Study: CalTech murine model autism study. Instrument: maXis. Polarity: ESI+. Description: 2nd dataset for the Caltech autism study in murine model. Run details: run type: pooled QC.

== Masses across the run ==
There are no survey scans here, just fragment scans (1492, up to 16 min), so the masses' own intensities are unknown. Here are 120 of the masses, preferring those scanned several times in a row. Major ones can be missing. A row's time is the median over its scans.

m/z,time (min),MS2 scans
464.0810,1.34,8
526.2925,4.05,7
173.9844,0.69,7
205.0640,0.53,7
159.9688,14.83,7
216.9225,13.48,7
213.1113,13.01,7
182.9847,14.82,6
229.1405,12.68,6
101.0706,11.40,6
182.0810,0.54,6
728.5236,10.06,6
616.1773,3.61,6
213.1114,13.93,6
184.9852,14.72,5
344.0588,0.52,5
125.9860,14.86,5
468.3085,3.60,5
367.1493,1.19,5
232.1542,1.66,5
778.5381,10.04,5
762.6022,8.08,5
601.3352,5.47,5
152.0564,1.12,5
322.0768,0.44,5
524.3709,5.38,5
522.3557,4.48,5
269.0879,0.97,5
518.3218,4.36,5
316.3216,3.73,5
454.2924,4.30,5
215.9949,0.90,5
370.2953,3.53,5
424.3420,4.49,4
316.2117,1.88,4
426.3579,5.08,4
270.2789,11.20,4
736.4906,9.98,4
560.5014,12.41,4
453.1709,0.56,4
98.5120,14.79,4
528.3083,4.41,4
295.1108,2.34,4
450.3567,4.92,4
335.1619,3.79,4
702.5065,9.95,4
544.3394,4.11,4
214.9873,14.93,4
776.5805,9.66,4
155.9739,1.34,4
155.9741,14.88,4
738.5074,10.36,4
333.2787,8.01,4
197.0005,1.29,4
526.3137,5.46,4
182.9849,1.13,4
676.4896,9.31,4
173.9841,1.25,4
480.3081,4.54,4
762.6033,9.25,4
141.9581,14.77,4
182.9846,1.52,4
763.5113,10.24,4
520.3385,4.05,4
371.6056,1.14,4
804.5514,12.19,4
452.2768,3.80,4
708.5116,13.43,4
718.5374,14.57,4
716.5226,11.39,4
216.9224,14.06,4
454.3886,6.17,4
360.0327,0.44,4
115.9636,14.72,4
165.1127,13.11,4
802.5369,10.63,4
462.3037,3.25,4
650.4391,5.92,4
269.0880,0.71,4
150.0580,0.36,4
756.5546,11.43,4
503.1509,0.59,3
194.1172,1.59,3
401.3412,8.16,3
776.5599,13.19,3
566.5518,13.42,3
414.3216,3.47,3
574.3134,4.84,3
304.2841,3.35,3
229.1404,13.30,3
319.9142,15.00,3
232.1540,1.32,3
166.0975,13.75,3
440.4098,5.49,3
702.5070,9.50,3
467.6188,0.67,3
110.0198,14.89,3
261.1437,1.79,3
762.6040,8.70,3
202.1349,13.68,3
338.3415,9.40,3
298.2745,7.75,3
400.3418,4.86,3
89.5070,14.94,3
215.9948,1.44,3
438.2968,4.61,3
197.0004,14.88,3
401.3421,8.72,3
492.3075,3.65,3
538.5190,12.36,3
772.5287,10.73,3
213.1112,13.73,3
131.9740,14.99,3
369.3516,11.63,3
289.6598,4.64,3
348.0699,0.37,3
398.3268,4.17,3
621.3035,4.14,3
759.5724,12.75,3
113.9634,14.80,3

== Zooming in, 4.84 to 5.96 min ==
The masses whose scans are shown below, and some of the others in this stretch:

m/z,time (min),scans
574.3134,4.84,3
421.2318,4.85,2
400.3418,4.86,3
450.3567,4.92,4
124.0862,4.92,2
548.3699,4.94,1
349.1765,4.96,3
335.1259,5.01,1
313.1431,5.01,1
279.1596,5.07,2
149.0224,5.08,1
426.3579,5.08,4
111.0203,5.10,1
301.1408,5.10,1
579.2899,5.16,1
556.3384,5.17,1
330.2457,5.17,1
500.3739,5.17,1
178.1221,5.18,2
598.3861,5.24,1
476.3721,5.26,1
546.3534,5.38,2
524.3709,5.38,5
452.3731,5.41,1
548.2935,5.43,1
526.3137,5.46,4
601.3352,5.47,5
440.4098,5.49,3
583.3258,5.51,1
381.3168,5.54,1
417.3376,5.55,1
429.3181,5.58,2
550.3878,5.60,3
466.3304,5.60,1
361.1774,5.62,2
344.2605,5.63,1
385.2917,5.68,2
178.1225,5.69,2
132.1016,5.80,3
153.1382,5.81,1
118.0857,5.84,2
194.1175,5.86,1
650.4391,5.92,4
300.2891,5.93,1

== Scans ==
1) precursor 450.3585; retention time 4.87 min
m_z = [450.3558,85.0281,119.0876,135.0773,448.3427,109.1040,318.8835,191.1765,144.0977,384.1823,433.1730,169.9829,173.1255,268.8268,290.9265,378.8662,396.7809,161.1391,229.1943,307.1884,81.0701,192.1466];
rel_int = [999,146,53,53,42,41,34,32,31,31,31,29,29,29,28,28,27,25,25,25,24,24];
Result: Best ion formula, uncertain: C27H48NO4+.

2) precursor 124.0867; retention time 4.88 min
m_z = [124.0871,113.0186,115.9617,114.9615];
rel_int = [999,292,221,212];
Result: Best ion formula, uncertain: C6H10N3+.

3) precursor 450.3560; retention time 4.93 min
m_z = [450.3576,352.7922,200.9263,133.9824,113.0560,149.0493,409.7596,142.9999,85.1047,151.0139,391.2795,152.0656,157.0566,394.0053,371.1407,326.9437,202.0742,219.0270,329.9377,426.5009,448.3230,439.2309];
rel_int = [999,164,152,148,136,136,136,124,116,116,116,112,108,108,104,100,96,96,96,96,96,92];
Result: Best ion formula, uncertain: C27H48NO4+. A better scan would help confirm this. Some main peaks are unassigned, so the spectrum may be mixed.

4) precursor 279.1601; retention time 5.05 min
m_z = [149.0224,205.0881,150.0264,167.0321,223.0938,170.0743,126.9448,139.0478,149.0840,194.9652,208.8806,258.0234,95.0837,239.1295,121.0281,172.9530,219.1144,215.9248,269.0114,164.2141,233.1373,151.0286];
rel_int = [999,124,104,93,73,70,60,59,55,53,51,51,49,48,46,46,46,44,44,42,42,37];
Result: Likely formula C16H22O4 ([M+H]+, ion C16H23O4+). A better scan would help confirm this.
Peak formulas, by exact mass:
m/z 121.0281 C7H5O2+
m/z 149.0224 C8H5O3+

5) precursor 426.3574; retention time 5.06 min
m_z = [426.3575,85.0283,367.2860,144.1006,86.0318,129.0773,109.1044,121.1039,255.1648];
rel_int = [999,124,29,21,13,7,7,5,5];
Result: C25H47NO4, seen as [M+H]+: CAR 18:1.
Peak formulas, by exact mass:
m/z 85.0283 C4H5O2+
m/z 144.1006 C7H14NO2+
m/z 426.3575 C25H48NO4+ (precursor)

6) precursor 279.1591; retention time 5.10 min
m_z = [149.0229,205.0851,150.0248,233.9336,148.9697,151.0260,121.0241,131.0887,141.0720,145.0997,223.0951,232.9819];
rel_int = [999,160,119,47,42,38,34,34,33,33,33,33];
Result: Likely formula C16H22O4 ([M+H]+, ion C16H23O4+).
Peak formulas, by exact mass:
m/z 149.0229 C8H5O3+
m/z 205.0851 C12H13O3+ (C4H10O lost)

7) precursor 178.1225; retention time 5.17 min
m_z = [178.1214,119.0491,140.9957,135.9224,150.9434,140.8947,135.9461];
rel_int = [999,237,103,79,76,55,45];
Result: Best ion formula, uncertain: C11H16NO+. A better scan would help confirm this.

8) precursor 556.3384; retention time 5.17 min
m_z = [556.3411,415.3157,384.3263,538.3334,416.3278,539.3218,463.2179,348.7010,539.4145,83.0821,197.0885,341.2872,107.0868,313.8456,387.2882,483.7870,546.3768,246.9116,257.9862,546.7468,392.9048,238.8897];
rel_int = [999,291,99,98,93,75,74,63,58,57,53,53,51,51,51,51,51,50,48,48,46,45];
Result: Best ion formula, uncertain: C29H51NO7P+.

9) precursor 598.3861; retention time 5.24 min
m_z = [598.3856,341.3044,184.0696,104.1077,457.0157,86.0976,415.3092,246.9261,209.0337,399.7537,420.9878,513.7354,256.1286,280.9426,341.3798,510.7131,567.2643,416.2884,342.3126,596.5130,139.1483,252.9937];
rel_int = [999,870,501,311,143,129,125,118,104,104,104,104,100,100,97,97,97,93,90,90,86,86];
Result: Tentatively the lipid LPC 24:5 (C32H56NO7P, [M+H]+).

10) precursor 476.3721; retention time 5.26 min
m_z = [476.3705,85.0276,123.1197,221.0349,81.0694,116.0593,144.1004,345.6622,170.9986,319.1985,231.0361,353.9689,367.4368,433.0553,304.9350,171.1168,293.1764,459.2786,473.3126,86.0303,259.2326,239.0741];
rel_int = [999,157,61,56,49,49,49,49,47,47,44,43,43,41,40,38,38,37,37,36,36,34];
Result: Best ion formula, uncertain: C29H50NO4+.

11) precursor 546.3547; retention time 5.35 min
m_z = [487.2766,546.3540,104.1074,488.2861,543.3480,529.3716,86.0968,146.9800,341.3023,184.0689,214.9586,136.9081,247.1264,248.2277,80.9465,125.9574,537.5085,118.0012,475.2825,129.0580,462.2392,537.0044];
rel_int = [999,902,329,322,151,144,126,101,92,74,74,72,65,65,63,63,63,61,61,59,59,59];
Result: Tentatively the lipid LPC 18:0 (C26H54NO7P, [M+Na]+).
Peak formulas, by exact mass:
m/z 86.0968 C5H12N+
m/z 104.1074 C5H14NO+
m/z 341.3023 C21H41O3+
m/z 487.2766 C23H45NaO7P+ (C3H9N lost)
m/z 546.3540 C26H54NNaO7P+ (precursor)

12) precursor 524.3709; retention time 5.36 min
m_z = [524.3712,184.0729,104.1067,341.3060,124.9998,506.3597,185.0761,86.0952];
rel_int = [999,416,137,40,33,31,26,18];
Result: Comes out with scan 11, and together they fit one molecule, C26H54NO7P, as [M+Na]+ there and [M+H]+ here. Lipid: LPC 18:0 (C26H54NO7P, [M+H]+).
Peak formulas, by exact mass:
m/z 104.1067 C5H14NO+
m/z 124.9998 C2H6O4P+
m/z 184.0729 C5H15NO4P+
m/z 341.3060 C21H41O3+
m/z 506.3597 C26H53NO6P+ (H2O lost)
m/z 524.3712 C26H55NO7P+ (precursor)

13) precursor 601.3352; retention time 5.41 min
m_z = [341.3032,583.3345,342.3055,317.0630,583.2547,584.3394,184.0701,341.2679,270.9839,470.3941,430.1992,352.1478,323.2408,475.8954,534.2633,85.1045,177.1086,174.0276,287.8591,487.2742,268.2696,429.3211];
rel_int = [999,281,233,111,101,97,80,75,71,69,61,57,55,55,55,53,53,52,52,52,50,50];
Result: Probably LPI 18:0, C27H53O12P, as [M+H]+.
Peak formulas, by exact mass:
m/z 270.9839 C6H8O10P+
m/z 323.2408 C16H35O6+
m/z 341.2679 C20H37O4+
m/z 341.3032 C21H41O3+
m/z 429.3211 C24H45O6+

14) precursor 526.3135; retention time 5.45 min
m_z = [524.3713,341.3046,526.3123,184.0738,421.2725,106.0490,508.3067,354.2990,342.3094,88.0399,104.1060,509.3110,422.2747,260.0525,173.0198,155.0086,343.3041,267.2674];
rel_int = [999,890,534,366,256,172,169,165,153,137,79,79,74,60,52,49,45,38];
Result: Composition C24H49NO9P+; not identified further. Class: Glycerophospholipids.
Peak formulas, by exact mass:
m/z 88.0399 C3H6NO2+
m/z 104.1060 C5H14NO+
m/z 106.0490 C3H8NO3+
m/z 173.0198 C3H10O6P+
m/z 184.0738 C5H15NO4P+
m/z 260.0525 C6H15NO8P+
m/z 341.3046 C21H41O3+
m/z 354.2990 C21H40NO3+
m/z 421.2725 C21H42O6P+
m/z 526.3123 C24H49NO9P+ (precursor)

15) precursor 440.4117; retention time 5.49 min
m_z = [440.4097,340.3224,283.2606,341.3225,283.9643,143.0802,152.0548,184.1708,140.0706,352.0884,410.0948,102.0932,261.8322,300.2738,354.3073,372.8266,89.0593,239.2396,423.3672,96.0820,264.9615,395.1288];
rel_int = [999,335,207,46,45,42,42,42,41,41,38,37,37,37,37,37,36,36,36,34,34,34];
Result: Best ion formula, uncertain: C27H54NO3+. A better scan would help confirm this.

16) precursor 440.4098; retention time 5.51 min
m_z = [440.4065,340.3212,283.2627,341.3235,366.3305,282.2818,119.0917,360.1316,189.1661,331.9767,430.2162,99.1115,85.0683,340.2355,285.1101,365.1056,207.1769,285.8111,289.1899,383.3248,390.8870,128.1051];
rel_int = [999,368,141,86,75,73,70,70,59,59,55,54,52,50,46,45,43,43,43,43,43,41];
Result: Best ion formula, uncertain: C27H54NO3+.

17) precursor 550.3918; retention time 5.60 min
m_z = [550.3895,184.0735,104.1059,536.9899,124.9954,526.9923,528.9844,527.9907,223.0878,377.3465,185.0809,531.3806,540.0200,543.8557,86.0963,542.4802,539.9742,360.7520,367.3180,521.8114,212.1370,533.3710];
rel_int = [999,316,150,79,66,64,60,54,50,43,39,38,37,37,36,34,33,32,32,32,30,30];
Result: By mass alone: 104.1059 C5H14NO+, 86.0963 C5H12N+. No formula scored well. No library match.

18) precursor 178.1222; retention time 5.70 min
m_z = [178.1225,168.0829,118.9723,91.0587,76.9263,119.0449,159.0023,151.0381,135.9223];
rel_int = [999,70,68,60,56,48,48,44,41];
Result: Best ion formula, uncertain: C11H16NO+. A better scan would help confirm this.

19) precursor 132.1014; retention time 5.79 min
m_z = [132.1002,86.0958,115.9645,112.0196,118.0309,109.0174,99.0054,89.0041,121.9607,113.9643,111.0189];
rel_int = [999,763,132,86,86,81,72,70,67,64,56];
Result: Likely formula C6H13NO2 ([M+H]+, ion C6H14NO2+). A better scan would help confirm this.
Candidates for C6H13NO2 [M+H]+, with the chance of each:
Leucine, CC(C)CC(N)C(=O)O 0.16
Isoleucine, CCC(C)C(N)C(=O)O 0.07
something else 0.77
Peak formulas, by exact mass:
m/z 86.0958 C5H12N+ (CH2O2 lost)
m/z 132.1002 C6H14NO2+ (precursor)

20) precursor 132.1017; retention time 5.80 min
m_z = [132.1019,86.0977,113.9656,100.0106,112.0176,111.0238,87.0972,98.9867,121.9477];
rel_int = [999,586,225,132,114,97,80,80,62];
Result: Composition C6H14NO2+; not identified further. A better scan would help confirm this.

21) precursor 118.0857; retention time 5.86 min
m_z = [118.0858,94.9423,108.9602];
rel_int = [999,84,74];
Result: Best ion formula, uncertain: C5H12NO2+. A better scan would help confirm this.

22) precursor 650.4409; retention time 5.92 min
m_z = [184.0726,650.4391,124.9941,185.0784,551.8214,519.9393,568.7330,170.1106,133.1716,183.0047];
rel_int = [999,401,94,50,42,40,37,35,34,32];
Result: Tentatively the lipid PC 25:1;O (C33H64NO9P, [M+H]+). A better scan would help confirm this.
Peak formulas, by exact mass:
m/z 184.0726 C5H15NO4P+
m/z 650.4391 C33H65NO9P+ (precursor)

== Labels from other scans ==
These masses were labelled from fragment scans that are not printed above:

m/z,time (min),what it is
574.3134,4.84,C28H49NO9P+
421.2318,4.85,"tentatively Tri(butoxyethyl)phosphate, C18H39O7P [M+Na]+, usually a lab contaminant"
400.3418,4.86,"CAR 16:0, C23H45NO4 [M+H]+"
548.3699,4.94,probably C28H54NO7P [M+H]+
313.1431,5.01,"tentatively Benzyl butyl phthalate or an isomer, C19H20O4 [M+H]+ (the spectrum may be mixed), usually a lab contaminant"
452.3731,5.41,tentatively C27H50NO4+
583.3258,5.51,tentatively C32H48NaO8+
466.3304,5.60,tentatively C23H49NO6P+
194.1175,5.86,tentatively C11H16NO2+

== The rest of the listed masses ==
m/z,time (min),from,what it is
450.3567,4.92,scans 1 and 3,tentatively C27H48NO4+
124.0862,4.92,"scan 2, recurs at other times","tentatively C6H10N3+ (perhaps background, or a peak's tail)"
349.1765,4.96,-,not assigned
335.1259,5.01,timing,"probably [M+Na]+ of the molecule that gives 313.1431 (tentatively Benzyl butyl phthalate or an isomer), usually a lab contaminant"
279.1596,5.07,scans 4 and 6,probably C16H22O4 [M+H]+
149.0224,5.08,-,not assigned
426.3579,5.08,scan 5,"putatively CAR 18:1, C25H47NO4 [M+H]+"
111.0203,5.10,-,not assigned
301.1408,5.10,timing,probably [M+Na]+ of the molecule that gives 279.1596 (C16H22O4)
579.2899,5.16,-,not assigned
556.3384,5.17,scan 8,tentatively C29H51NO7P+
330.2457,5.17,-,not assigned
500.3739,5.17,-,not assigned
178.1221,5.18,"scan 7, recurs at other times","tentatively C11H16NO+ (perhaps background, or a peak's tail)"
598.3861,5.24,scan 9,"tentatively LPC 24:5, C32H56NO7P [M+H]+"
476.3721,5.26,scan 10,tentatively C29H50NO4+
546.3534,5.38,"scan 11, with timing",probably [M+Na]+ of the molecule that gives 524.3709 (LPC 18:0)
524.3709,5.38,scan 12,"LPC 18:0, C26H54NO7P [M+H]+"
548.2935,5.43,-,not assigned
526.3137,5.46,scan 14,C24H49NO9P+
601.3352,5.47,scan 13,"likely LPI 18:0, C27H53O12P [M+H]+"
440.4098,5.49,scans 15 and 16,tentatively C27H54NO3+
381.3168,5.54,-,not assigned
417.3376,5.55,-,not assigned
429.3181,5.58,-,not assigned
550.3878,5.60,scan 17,not assigned
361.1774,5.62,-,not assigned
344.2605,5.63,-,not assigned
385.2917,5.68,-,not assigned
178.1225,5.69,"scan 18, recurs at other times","tentatively C11H16NO+ (perhaps background, or a peak's tail)"
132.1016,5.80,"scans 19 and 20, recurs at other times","probably C6H13NO2 [M+H]+ (perhaps background, or a peak's tail)"
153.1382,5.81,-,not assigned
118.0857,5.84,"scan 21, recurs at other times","tentatively C5H12NO2+ (perhaps background, or a peak's tail)"
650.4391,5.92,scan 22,"tentatively PC 25:1;O, C33H64NO9P [M+H]+"
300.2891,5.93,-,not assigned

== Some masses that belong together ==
- At 5.01 min, 2 masses probably come from one molecule, tentatively Benzyl butyl phthalate or an isomer (C19H20O4), usually a lab contaminant: 313.1431 [M+H]+ and 335.1259 [M+Na]+.
- At 5.07 min, 2 masses probably come from one molecule, C16H22O4: 279.1596 [M+H]+ and 301.1408 [M+Na]+.
- At 5.38 min, 2 masses probably come from one molecule, LPC 18:0 (C26H54NO7P): 524.3709 [M+H]+ and 546.3534 [M+Na]+.